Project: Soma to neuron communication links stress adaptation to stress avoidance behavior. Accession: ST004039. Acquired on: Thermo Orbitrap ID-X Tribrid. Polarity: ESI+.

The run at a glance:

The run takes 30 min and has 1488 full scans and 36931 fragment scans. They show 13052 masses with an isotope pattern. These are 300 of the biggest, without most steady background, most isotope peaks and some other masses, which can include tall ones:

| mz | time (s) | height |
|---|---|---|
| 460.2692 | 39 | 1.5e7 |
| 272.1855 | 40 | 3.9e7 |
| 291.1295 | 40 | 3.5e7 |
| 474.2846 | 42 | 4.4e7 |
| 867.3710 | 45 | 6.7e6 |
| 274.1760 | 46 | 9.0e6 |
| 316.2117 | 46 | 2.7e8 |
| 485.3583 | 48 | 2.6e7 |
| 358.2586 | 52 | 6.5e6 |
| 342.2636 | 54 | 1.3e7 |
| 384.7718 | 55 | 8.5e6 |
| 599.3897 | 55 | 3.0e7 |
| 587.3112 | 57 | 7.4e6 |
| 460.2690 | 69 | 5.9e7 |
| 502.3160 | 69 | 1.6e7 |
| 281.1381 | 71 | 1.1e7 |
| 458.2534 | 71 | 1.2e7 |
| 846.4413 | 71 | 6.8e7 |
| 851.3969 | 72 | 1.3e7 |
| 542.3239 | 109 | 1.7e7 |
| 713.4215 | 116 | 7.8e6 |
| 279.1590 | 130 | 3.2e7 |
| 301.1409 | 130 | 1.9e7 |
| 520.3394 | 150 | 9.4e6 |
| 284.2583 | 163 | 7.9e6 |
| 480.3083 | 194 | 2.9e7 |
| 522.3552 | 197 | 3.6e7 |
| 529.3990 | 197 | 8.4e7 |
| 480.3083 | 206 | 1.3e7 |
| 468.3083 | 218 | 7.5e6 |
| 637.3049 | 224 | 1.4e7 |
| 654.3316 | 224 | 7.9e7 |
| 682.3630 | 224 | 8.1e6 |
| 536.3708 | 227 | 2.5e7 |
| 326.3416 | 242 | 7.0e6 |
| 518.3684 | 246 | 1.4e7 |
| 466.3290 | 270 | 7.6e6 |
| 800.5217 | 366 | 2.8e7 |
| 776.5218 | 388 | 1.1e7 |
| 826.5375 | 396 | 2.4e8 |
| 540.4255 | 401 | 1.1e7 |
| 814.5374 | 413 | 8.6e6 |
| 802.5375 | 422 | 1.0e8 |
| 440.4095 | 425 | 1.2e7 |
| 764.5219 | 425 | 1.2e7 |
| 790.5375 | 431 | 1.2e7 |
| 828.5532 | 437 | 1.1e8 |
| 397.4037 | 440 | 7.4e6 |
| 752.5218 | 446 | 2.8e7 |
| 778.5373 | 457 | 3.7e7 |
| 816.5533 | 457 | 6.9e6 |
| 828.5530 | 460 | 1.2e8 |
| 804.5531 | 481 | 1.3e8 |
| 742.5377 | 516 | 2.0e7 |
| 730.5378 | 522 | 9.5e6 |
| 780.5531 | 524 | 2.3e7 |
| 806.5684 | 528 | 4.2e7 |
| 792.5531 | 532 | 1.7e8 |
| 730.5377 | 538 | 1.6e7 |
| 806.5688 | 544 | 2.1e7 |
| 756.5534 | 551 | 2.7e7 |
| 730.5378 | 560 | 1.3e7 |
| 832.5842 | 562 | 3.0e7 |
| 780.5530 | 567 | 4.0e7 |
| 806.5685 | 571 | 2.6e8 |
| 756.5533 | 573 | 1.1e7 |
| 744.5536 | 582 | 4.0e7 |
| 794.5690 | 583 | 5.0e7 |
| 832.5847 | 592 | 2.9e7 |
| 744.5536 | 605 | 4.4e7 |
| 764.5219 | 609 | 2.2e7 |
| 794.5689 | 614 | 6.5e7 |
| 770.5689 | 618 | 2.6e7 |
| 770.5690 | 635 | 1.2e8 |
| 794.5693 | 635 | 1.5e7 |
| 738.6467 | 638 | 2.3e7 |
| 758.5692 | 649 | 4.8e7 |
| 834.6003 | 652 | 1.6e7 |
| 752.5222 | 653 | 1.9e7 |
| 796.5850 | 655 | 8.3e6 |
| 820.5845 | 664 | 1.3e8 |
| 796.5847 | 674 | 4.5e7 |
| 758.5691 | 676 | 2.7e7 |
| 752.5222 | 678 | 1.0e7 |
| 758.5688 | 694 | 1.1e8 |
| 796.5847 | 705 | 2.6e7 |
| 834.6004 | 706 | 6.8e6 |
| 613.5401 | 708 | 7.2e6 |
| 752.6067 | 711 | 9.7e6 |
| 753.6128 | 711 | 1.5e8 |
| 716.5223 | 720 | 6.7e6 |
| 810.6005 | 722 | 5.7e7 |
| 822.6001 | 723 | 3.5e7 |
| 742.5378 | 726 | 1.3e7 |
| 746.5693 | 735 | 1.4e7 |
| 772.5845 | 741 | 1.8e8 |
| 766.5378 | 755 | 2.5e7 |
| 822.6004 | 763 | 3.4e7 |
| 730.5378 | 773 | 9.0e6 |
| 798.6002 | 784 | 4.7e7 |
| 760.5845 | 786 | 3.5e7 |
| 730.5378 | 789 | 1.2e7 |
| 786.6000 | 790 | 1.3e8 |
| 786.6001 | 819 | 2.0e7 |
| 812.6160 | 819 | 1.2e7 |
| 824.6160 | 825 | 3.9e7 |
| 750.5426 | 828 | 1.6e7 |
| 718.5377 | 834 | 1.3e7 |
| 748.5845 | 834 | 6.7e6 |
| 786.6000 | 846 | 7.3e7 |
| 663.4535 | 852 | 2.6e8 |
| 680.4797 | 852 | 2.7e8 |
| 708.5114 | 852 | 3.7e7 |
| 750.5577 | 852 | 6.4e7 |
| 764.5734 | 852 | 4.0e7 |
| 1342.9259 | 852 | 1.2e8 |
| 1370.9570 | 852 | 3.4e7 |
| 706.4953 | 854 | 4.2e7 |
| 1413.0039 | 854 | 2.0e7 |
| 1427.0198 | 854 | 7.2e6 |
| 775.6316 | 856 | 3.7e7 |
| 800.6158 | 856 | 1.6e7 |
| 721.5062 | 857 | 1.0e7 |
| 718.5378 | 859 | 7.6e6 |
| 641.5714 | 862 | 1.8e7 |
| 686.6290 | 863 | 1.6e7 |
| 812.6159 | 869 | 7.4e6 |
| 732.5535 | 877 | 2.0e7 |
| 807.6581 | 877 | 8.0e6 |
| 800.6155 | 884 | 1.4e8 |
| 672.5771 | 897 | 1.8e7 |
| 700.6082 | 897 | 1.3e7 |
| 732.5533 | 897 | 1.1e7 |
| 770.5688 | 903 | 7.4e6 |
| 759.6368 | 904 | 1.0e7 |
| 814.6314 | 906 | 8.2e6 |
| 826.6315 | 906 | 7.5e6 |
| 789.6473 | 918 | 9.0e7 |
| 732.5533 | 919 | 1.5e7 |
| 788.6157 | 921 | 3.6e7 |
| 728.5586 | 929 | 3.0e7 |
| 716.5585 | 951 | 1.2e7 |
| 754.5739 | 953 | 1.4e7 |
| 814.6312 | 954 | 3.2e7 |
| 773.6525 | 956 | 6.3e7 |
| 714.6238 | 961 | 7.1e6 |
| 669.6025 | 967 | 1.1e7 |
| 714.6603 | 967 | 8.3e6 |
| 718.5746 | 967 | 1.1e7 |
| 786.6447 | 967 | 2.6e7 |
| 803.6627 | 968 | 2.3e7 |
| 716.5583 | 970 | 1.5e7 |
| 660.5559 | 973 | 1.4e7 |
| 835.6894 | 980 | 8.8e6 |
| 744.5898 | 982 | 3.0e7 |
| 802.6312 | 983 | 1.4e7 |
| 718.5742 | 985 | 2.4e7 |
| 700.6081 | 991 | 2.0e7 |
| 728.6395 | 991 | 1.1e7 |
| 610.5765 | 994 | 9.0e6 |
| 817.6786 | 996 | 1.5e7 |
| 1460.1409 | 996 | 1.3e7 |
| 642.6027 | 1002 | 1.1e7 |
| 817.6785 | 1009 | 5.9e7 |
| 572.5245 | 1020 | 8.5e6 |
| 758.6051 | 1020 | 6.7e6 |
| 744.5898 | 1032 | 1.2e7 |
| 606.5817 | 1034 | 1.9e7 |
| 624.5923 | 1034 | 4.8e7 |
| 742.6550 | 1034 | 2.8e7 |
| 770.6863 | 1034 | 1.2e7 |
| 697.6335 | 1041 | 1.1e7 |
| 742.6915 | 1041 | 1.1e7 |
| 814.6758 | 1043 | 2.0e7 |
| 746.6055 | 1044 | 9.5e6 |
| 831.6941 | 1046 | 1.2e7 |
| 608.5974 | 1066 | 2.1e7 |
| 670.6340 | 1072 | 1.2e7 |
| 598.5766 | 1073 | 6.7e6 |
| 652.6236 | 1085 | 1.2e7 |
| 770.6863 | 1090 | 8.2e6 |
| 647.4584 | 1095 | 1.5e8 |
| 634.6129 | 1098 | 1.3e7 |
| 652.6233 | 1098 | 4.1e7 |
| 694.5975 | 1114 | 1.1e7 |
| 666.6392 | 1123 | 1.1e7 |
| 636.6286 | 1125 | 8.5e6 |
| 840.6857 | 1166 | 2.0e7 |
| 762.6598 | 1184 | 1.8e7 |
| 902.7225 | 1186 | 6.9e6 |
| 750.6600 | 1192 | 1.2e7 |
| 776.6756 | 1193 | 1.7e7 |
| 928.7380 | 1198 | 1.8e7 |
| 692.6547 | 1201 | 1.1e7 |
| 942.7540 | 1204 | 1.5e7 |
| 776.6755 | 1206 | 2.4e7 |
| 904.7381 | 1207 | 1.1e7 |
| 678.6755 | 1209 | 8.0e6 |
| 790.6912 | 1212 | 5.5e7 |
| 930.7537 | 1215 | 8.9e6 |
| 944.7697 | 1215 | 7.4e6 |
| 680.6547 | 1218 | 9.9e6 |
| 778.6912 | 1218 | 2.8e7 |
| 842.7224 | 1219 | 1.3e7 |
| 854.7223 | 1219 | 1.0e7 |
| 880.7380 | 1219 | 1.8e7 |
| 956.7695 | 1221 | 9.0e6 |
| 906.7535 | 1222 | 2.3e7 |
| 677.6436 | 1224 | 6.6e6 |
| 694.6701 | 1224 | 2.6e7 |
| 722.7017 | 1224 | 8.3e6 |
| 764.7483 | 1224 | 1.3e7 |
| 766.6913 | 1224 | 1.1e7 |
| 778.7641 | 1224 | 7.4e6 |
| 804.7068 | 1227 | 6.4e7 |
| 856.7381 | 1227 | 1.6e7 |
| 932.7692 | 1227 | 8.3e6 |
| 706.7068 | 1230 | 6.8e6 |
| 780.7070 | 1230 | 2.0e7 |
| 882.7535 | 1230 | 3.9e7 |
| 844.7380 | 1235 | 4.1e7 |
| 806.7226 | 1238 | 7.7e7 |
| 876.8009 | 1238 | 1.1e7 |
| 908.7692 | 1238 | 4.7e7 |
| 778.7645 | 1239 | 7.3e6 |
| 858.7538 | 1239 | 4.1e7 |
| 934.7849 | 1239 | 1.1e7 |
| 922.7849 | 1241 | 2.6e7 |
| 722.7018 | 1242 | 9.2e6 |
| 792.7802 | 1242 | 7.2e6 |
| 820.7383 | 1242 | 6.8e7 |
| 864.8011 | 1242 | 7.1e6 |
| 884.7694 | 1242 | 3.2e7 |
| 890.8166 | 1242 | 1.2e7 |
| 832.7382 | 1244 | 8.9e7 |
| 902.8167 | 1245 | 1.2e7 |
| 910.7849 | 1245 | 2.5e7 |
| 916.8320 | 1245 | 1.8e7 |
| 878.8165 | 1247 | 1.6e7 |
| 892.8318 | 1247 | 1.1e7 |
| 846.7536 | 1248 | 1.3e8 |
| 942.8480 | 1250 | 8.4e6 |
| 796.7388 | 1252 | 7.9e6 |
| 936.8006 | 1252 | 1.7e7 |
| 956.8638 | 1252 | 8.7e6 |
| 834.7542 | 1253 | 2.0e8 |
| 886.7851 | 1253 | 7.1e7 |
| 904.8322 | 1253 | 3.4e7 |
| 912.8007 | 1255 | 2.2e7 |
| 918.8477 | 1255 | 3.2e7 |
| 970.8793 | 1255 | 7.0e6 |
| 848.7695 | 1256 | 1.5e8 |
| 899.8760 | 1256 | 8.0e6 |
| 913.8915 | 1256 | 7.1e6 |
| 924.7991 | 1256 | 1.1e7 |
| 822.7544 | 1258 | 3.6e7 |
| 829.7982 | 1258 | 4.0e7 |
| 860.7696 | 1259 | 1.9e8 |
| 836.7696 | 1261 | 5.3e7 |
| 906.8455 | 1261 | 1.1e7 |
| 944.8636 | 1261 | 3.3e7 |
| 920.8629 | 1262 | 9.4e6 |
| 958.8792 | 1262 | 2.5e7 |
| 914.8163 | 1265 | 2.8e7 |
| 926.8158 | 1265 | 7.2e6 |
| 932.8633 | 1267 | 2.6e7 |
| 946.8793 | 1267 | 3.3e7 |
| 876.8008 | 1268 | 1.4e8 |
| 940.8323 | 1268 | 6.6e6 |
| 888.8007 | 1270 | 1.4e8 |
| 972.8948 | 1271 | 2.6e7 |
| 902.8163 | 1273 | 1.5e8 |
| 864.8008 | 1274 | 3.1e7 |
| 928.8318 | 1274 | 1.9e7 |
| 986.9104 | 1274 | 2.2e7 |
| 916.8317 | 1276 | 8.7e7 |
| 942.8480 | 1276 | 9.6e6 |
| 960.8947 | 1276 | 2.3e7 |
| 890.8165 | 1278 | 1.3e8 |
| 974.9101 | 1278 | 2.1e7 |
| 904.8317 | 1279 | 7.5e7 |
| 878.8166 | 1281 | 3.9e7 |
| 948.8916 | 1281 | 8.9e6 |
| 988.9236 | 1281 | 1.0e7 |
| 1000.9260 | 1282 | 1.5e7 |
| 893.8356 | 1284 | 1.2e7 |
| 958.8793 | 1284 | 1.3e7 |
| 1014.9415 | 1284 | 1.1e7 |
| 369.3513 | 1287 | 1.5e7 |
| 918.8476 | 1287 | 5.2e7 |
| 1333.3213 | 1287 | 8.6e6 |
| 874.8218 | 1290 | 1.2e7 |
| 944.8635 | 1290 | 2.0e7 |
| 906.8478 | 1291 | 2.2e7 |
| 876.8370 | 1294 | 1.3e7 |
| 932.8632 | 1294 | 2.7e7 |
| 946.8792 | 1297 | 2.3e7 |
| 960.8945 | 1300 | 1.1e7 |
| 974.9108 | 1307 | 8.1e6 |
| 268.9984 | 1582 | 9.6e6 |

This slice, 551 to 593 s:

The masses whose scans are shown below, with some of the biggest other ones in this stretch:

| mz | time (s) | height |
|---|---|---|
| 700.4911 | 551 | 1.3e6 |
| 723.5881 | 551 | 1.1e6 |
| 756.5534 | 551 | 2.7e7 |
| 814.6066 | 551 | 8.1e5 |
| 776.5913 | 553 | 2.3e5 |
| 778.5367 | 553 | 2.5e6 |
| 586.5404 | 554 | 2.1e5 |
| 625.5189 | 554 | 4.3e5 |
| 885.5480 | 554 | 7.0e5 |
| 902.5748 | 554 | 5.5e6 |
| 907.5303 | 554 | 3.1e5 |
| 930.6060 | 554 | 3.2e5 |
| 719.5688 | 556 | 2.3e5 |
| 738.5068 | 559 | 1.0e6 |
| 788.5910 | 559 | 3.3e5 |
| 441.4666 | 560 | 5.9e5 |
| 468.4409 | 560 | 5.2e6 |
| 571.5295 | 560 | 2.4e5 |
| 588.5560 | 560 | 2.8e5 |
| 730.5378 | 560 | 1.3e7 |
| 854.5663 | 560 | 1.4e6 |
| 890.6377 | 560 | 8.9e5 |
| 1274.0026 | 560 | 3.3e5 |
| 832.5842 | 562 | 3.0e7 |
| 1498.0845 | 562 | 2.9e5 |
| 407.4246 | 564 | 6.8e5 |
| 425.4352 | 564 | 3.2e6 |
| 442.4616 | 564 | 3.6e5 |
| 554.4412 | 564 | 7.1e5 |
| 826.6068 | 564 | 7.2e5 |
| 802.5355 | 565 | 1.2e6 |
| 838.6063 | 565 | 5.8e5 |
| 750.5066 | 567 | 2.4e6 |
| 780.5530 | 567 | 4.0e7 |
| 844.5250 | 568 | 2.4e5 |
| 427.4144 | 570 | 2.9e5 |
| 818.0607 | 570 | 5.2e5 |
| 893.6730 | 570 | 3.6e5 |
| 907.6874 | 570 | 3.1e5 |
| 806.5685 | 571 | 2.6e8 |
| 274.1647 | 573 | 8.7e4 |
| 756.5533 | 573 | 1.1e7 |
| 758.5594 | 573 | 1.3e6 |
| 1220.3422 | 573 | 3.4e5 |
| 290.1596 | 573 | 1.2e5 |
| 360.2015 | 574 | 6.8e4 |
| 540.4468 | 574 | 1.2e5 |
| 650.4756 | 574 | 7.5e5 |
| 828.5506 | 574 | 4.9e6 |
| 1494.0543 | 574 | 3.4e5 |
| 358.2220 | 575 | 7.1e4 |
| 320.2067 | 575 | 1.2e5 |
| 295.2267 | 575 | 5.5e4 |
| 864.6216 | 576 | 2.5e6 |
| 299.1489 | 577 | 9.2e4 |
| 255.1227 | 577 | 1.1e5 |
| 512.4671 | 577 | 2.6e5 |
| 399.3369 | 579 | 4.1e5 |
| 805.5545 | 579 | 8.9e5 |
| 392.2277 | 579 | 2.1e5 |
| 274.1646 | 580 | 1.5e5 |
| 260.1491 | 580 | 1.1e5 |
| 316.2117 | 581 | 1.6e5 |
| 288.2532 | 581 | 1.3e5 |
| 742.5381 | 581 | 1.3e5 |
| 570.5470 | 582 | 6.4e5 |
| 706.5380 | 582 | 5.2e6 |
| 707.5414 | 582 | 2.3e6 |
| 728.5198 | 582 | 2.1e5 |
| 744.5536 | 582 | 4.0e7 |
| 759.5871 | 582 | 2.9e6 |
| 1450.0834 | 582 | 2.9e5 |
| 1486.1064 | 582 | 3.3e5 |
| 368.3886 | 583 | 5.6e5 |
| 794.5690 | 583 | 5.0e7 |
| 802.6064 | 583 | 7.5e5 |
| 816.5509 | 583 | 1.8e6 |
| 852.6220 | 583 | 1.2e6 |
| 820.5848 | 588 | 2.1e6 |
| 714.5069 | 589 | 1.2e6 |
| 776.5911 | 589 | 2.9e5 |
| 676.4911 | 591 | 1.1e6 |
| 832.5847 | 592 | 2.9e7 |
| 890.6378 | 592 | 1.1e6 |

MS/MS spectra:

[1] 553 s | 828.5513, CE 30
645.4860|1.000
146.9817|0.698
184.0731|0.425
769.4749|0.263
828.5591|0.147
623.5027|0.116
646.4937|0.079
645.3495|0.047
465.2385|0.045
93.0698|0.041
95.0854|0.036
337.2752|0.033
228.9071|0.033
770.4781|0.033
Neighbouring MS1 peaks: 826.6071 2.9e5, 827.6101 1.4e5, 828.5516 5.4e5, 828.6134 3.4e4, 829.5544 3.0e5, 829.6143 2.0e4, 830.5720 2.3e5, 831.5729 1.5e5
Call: Likely formula C46H80NO8P ([M+Na]+, ion C46H80NNaO8P+). Confidence 0.96. Likely class: Glycerophospholipids.
Peak formulas, by exact mass: 828.5591 = C46H80NNaO8P+ precursor | 769.4749 = C43H71NaO8P+ | 645.3495 = C34H55NaO8P+ | 623.5027 = C41H67O4+ | 465.2385 = C25H38O6P+ | 146.9817 = C2H5NaO4P+ | 93.0698 = C7H9+

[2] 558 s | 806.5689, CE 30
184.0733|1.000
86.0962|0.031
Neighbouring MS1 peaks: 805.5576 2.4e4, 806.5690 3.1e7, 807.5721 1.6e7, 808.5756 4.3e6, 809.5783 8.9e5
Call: Appears at about the same time as scan 1, and the two masses fit one molecule, C46H80NO8P, as [M+Na]+ there and [M+H]+ here. [M+H]+ of PC 38:6, C46H80NO8P. Confidence 0.96.
Peak formulas, by exact mass: 184.0733 = C5H15NO4P+

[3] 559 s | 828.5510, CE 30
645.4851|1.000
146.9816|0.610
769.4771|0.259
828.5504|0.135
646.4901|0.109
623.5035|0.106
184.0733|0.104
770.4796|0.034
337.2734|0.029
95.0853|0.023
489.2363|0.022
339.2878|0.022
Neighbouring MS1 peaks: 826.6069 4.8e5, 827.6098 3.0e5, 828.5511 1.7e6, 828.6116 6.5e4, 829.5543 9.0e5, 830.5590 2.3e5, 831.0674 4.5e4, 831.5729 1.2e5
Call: Elutes with scan 2, and together they fit one molecule, C46H80NO8P, as [M+H]+ there and [M+Na]+ here. That would make the ion C46H80NNaO8P+.
Peak formulas, by exact mass: 828.5504 = C46H80NNaO8P+ precursor | 769.4771 = C43H71NaO8P+ | 623.5035 = C41H67O4+ | 146.9816 = C2H5NaO4P+

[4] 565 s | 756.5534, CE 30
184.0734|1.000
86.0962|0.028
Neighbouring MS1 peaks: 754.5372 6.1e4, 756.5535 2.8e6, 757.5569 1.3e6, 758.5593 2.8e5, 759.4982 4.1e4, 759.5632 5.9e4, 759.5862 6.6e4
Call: Likely formula C42H78NO8P ([M+H]+, ion C42H79NO8P+). Confidence 0.98. Likely class: Glycerophospholipids.
Peak formulas, by exact mass: 184.0734 = C5H15NO4P+

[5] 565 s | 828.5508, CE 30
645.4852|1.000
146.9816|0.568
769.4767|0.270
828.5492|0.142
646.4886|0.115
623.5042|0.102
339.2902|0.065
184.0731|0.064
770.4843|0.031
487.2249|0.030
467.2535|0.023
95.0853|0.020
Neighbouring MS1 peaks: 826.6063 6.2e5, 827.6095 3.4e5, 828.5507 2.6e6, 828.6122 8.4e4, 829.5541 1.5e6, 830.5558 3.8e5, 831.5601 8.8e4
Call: Elutes with scan 2, and together they fit one molecule, C46H80NO8P, as [M+H]+ there and [M+Na]+ here. That would make the ion C46H80NNaO8P+.
Peak formulas, by exact mass: 828.5492 = C46H80NNaO8P+ precursor | 769.4767 = C43H71NaO8P+ | 146.9816 = C2H5NaO4P+

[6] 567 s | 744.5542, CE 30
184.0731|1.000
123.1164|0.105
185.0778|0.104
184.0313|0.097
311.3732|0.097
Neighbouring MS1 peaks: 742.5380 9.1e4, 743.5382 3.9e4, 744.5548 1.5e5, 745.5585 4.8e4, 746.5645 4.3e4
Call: Composition C41H79NO8P+; not identified further. Confidence 0.92. Likely class: Glycerophospholipids.
Peak formulas, by exact mass: 184.0731 = C5H15NO4P+ | 123.1164 = C9H15+

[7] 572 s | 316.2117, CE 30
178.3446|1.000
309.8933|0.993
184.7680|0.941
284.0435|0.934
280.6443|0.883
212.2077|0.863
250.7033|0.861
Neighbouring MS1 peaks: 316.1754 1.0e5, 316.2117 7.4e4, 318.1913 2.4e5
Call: Ion formula probably C16H30NO5+. This scan alone may not settle the call. Much of the strong signal is not assigned to this ion. The spectrum may be mixed.

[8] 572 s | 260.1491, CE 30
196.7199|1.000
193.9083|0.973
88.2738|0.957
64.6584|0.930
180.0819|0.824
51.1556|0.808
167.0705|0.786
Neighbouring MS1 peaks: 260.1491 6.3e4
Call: Ion formula probably C12H22NO5+. Much of the strong signal is not assigned to this ion.

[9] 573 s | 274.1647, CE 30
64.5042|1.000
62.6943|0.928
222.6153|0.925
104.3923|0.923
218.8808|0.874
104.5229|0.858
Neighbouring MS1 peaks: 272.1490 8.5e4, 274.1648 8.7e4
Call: Ion formula probably C13H24NO5+. This scan alone may not settle the call. Much of the strong signal is not assigned to this ion.

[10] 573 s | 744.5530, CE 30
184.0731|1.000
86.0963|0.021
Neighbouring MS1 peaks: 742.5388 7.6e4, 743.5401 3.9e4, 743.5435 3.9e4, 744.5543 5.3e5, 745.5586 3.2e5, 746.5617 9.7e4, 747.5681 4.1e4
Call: Likely formula C41H78NO8P ([M+H]+, ion C41H79NO8P+). Confidence 1.00.
Peak formulas, by exact mass: 184.0731 = C5H15NO4P+

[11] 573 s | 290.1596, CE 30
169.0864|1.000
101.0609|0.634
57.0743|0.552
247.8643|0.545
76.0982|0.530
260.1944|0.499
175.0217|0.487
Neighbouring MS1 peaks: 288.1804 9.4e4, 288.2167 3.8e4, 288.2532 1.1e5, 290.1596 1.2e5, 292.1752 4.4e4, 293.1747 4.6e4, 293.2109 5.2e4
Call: Composition C13H24NO6+; not identified further. This scan alone may not settle the call. Much of the strong signal is not assigned to this ion.

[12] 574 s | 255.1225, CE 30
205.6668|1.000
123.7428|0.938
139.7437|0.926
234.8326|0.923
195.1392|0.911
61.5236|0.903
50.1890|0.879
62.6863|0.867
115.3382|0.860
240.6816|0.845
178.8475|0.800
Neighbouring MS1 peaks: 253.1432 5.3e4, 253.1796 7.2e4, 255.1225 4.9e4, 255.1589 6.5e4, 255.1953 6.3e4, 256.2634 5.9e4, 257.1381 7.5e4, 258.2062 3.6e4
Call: Ion formula probably C13H19O5+. This ion alone may not settle the call. Much of the strong signal is not assigned to this ion. The spectrum may be mixed.

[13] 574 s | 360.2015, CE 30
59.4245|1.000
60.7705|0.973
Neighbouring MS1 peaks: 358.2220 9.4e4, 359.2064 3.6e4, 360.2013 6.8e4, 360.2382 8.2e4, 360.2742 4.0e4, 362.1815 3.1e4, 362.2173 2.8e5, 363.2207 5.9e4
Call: Ion formula probably C17H30NO7+. This scan alone may not settle the call. Much of the strong signal is not assigned to this ion. The spectrum may be mixed.

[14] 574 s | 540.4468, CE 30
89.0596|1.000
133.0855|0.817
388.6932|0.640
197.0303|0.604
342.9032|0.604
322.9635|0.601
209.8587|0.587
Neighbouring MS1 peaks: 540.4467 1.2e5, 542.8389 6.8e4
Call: Ion formula probably C28H62NO8+. Much of the strong signal is not assigned to this ion.

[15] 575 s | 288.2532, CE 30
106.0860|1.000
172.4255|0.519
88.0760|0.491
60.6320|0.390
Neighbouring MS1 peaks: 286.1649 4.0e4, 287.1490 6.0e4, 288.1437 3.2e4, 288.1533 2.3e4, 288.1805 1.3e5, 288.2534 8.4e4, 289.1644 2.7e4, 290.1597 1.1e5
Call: Likely Lauryl diethanolamide, CCCCCCCCCCCC(=O)N(CCO)CCO or a close isomer (C16H33NO3, [M+H]+). Confidence 0.71. The spectrum may be mixed.
Peak formulas, by exact mass: 106.0860 = C4H12NO2+ | 88.0760 = C4H10NO+
Ranked candidates for C16H33NO3 [M+H]+: 0.44 Lauryl diethanolamide, CCCCCCCCCCCC(=O)N(CCO)CCO | 0.56 something else

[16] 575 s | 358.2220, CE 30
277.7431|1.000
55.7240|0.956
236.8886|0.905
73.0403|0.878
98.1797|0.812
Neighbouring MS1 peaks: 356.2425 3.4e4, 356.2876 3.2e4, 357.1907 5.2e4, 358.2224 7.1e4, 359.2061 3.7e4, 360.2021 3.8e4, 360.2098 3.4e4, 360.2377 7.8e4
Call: Ion formula probably C18H32NO6+. This ion alone may not settle the call. Much of the strong signal is not assigned to this ion.

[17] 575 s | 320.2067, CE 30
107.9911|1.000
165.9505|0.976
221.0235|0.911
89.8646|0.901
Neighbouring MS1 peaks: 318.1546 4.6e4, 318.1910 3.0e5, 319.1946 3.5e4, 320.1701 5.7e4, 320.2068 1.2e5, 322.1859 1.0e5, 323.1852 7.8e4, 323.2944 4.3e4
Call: Ion formula probably C15H30NO6+. This ion alone may not settle the call. Much of the strong signal is not assigned to this ion.

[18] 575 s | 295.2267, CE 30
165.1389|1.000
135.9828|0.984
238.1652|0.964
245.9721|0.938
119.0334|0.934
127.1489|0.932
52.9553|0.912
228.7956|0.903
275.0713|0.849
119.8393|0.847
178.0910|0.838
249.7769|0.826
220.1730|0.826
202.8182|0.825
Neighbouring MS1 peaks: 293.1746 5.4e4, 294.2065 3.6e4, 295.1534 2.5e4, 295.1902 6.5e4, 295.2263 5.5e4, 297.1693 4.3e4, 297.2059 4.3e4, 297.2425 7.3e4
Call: Ion formula probably C18H31O3+. This ion alone may not settle the call. Much of the strong signal is not assigned to this ion. The spectrum may be mixed.

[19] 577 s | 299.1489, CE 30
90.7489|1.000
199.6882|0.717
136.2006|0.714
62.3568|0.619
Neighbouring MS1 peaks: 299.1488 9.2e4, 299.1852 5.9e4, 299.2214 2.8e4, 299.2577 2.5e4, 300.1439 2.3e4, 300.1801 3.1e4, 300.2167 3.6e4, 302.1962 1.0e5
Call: Ion formula probably C15H23O6+. This ion alone may not settle the call. Much of the strong signal is not assigned to this ion. The spectrum may be mixed.

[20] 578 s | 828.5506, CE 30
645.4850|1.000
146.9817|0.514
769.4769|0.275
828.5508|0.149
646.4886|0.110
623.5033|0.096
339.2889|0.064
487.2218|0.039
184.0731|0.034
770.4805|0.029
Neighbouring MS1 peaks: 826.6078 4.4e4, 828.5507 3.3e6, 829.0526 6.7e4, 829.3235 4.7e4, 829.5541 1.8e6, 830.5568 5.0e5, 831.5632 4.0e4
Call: This mass peaks at the same time as that of scan 2, and together they fit one molecule, C46H80NO8P, as [M+H]+ there and [M+Na]+ here. The ion is then C46H80NNaO8P+.
Peak formulas, by exact mass: 828.5508 = C46H80NNaO8P+ precursor | 769.4769 = C43H71NaO8P+ | 623.5033 = C41H67O4+ | 339.2889 = C21H39O3+ | 146.9817 = C2H5NaO4P+

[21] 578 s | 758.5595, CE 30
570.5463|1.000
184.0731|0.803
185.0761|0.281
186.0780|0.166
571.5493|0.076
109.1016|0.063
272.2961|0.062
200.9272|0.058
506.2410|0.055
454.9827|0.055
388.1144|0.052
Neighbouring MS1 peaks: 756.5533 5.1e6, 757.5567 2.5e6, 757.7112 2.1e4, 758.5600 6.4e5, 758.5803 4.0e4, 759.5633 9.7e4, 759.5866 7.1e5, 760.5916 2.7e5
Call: Ion formula probably C42H79NO8P+. What was isolated is the M+2 isotope of that ion.

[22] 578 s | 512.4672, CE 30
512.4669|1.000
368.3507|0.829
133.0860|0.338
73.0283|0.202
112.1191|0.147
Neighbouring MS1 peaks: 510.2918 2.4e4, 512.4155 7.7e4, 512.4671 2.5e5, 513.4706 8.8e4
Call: Ion formula probably C31H62NO4+. Confidence 0.85.
Peak formulas, by exact mass: 512.4669 = C31H62NO4+ precursor | 368.3507 = C23H46NO2+ | 73.0283 = C3H5O2+

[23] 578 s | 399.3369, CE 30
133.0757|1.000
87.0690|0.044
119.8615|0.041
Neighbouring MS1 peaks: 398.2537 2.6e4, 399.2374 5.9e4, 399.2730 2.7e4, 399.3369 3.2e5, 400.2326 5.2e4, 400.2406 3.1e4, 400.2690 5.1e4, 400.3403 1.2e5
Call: Composition C26H43N2O+; not identified further. Confidence 0.95.
Peak formulas, by exact mass: 133.0757 = C8H9N2+

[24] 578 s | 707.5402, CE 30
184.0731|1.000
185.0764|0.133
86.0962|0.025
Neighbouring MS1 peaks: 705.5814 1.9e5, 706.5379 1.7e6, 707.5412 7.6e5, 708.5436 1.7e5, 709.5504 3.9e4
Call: A weak lead: PC 30:0, C38H76NO8P, [M+H]+. What was isolated is the M+1 isotope of that ion. Confidence 0.67.

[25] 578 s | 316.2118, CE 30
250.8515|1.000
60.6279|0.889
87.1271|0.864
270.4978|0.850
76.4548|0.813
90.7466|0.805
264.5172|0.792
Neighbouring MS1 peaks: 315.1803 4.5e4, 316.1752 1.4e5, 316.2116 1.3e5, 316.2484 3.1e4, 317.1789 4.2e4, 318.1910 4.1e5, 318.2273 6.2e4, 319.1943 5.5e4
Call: Composition C16H30NO5+; not identified further. This scan alone may not settle the call. Much of the strong signal is not assigned to this ion. The spectrum may be mixed.

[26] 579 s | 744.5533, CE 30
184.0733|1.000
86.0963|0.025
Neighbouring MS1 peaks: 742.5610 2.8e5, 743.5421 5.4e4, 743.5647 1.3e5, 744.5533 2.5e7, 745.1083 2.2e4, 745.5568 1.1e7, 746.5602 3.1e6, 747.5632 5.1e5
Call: Likely formula C41H78NO8P ([M+H]+, ion C41H79NO8P+). Confidence 1.00. Likely class: Glycerophospholipids.
Peak formulas, by exact mass: 184.0733 = C5H15NO4P+

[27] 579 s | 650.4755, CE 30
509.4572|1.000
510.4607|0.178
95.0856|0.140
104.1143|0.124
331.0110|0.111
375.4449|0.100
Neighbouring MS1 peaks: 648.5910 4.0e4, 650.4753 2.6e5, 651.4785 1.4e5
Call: [M+H]+ of PE 29:0, C34H68NO8P (rule-based lipid annotation). Sum composition; the individual chains are not resolved.
Peak formulas, by exact mass: 95.0856 = C7H11+

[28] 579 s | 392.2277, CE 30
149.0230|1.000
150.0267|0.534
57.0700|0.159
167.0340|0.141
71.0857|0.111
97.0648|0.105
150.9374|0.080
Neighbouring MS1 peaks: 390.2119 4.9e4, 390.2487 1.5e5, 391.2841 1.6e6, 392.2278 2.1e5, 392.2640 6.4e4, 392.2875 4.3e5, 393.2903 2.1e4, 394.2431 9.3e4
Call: Ion formula probably C18H34NO8+. This ion alone may not settle the call. Confidence 0.54. The spectrum may be mixed.
Peak formulas, by exact mass: 167.0340 = C8H7O4+ | 149.0230 = C8H5O3+ | 97.0648 = C6H9O+ | 71.0857 = C5H11+ | 57.0700 = C4H9+

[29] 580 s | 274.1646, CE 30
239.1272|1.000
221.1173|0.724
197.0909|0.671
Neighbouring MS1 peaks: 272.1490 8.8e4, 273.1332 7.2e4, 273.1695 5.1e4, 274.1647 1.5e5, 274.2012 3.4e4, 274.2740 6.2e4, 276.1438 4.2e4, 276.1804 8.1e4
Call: Composition C13H24NO5+; not identified further. This scan alone may not settle the call. Confidence 0.91.
Peak formulas, by exact mass: 239.1272 = C13H19O4+ | 221.1173 = C13H17O3+

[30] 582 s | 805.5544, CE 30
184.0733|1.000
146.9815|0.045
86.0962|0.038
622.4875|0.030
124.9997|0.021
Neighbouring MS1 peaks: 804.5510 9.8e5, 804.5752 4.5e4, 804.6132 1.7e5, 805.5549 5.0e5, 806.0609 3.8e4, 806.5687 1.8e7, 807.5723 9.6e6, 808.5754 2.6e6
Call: A weak lead: PC 38:7, C46H78NO8P, [M+H]+. What was isolated is the M+1 isotope of that ion. Confidence 0.55.

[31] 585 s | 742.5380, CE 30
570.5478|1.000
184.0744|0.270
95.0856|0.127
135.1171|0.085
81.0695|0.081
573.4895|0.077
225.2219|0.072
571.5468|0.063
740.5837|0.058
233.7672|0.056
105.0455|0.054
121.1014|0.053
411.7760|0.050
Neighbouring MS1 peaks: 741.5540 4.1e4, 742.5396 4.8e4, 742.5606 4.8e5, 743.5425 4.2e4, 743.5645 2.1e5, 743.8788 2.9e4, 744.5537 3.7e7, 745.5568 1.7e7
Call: Ion formula probably C41H77NO8P+. The spectrum may be mixed.

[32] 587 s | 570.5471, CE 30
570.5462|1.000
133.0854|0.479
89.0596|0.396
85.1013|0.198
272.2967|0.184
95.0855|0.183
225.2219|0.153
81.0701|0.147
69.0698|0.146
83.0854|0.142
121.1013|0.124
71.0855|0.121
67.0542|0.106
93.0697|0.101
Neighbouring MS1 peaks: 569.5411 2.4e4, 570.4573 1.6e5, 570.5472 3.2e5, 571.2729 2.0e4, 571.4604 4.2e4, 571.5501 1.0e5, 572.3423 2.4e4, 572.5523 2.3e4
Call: Low-mass fragments fit 133.0854 C6H13O3+, 121.1013 C9H13+, 95.0855 C7H11+, 93.0697 C7H9+, 89.0596 C4H9O2+, 85.1013 C6H13+, 83.0854 C6H11+, 81.0701 C6H9+, 71.0855 C5H11+, 69.0698 C5H9+, 67.0542 C5H7+.

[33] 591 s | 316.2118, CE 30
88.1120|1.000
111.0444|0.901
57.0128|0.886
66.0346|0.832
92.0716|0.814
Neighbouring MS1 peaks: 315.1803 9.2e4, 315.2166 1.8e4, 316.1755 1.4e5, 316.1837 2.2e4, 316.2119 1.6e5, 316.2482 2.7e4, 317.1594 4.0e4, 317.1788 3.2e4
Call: Ion formula probably C16H30NO5+. This scan alone may not settle the call. Confidence 0.88. The spectrum may be mixed.
Peak formulas, by exact mass: 111.0444 = C6H7O2+ | 88.1120 = C5H14N+ | 66.0346 = C4H4N+

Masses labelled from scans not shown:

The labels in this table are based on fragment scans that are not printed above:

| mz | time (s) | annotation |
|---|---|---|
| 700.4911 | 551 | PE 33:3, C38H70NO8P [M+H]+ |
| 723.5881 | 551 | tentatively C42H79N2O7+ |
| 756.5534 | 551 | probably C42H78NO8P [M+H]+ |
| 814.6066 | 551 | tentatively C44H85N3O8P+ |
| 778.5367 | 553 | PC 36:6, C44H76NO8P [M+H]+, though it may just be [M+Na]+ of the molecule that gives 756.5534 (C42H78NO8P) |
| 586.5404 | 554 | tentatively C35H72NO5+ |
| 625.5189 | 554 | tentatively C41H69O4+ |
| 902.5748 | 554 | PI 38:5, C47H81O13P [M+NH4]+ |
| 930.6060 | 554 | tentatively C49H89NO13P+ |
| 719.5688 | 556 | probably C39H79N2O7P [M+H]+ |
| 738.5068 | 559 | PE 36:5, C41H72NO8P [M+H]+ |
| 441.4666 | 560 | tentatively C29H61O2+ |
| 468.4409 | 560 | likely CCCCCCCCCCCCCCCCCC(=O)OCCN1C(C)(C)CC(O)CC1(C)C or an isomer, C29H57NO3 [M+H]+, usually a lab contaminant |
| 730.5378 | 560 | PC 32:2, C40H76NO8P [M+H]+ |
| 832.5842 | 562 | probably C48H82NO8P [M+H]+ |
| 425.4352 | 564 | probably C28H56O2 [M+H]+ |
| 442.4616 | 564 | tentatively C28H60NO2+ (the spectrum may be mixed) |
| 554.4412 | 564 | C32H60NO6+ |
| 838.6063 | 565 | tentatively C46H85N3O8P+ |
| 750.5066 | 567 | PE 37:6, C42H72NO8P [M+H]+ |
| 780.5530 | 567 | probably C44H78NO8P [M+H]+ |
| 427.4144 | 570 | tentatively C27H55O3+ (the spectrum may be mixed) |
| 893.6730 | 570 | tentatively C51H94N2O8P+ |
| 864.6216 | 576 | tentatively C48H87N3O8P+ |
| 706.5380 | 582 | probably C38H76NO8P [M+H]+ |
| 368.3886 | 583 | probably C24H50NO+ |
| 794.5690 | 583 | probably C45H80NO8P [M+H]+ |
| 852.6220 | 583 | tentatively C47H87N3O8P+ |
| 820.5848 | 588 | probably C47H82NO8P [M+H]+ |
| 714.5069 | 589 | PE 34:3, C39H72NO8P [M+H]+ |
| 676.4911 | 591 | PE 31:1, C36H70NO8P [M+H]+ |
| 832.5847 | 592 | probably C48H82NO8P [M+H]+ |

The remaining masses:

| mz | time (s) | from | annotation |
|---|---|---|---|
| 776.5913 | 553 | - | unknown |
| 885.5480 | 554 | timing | probably [M+H]+ of the molecule that gives 902.5748 (PI 38:5) |
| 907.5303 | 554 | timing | probably [M+Na]+ of the molecule that gives 902.5748 (PI 38:5) |
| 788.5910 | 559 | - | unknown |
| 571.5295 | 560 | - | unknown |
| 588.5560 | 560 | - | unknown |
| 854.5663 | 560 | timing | probably [M+Na]+ of the molecule that gives 832.5842 (C48H82NO8P) |
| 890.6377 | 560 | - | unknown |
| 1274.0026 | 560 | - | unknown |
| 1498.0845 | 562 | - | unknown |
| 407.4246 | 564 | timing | probably [M+H-H2O]+ of the molecule that gives 425.4352 (C28H56O2) |
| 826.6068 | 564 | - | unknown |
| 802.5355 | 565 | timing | probably [M+Na]+ of the molecule that gives 780.5530 (C44H78NO8P) |
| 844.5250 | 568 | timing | probably [M+K]+ of the molecule that gives 806.5685 (PC 38:6) |
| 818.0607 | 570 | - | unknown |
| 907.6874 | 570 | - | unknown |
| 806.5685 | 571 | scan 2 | PC 38:6, C46H80NO8P [M+H]+ |
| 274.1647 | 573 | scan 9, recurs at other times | tentatively C13H24NO5+ (the spectrum may be mixed) (perhaps background, or a peak's tail) |
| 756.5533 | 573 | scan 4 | probably C42H78NO8P [M+H]+ |
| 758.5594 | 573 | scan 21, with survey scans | probably an isotope peak of 756.5533 |
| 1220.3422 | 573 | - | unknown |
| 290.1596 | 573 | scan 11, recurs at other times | probably C13H24NO6+ (the spectrum may be mixed) (perhaps background, or a peak's tail) |
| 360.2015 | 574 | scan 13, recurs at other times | tentatively C17H30NO7+ (the spectrum may be mixed) (perhaps background, or a peak's tail) |
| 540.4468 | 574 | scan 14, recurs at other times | tentatively C28H62NO8+ (the spectrum may be mixed) (perhaps background, or a peak's tail) |
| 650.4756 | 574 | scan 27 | PE 29:0, C34H68NO8P [M+H]+ |
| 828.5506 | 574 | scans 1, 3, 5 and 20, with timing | probably [M+Na]+ of the molecule that gives 806.5685 (PC 38:6) |
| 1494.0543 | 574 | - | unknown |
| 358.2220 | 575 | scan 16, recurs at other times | tentatively C18H32NO6+ (the spectrum may be mixed) (perhaps background, or a peak's tail) |
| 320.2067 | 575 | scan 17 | tentatively C15H30NO6+ (the spectrum may be mixed) |
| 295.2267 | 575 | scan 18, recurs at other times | tentatively C18H31O3+ (the spectrum may be mixed) (perhaps background, or a peak's tail) |
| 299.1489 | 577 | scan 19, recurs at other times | tentatively C15H23O6+ (the spectrum may be mixed) (perhaps background, or a peak's tail) |
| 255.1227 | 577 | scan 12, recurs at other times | tentatively C13H19O5+ (the spectrum may be mixed) (perhaps background, or a peak's tail) |
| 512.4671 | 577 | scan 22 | tentatively C31H62NO4+ |
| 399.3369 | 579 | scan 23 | C26H43N2O+ |
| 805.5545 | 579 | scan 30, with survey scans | probably an isotope peak of 804.5509 |
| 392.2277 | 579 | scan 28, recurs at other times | tentatively C18H34NO8+ (the spectrum may be mixed) (perhaps background, or a peak's tail) |
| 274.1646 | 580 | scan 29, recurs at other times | probably C13H24NO5+ (perhaps background, or a peak's tail) |
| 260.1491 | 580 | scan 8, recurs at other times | tentatively C12H22NO5+ (the spectrum may be mixed) (perhaps background, or a peak's tail) |
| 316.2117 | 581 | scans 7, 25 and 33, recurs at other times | tentatively C16H30NO5+ (the spectrum may be mixed) (perhaps background, or a peak's tail) |
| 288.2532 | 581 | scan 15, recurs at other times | likely Lauryl diethanolamide or an isomer, C16H33NO3 [M+H]+ (the spectrum may be mixed), usually a lab contaminant (perhaps background, or a peak's tail) |
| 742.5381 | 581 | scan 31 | tentatively C41H77NO8P+ (the spectrum may be mixed) |
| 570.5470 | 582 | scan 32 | unknown |
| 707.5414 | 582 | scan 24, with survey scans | probably an isotope peak of 706.5380 |
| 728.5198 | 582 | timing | probably [M+Na]+ of the molecule that gives 706.5380 (C38H76NO8P) |
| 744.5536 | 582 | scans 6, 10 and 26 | probably C41H78NO8P [M+H]+ |
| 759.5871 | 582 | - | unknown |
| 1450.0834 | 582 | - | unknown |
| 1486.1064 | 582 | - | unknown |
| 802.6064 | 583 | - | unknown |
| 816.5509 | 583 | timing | probably [M+Na]+ of the molecule that gives 794.5690 (C45H80NO8P) |
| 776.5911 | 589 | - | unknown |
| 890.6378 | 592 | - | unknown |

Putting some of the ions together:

- At 554 s, 3 masses probably come from one molecule, PI 38:5 (C47H81O13P): 902.5748 [M+NH4]+, 885.5480 [M+H]+ and 907.5303 [M+Na]+.
- At 562 s, 2 masses probably come from one molecule, C48H82NO8P: 832.5842 [M+H]+ and 854.5663 [M+Na]+.
- At 564 s, 2 masses probably come from one molecule, C28H56O2: 425.4352 [M+H]+ and 407.4246 [M+H-H2O]+.
- At 567 s, 2 masses probably come from one molecule, C44H78NO8P: 780.5530 [M+H]+ and 802.5355 [M+Na]+.
- At 571 s, 3 masses probably come from one molecule, PC 38:6 (C46H80NO8P): 806.5685 [M+H]+, 828.5506 [M+Na]+ and 844.5250 [M+K]+.
- At 582 s, 2 masses probably come from one molecule, C38H76NO8P: 706.5380 [M+H]+ and 728.5198 [M+Na]+.
- At 583 s, 2 masses probably come from one molecule, C45H80NO8P: 794.5690 [M+H]+ and 816.5509 [M+Na]+.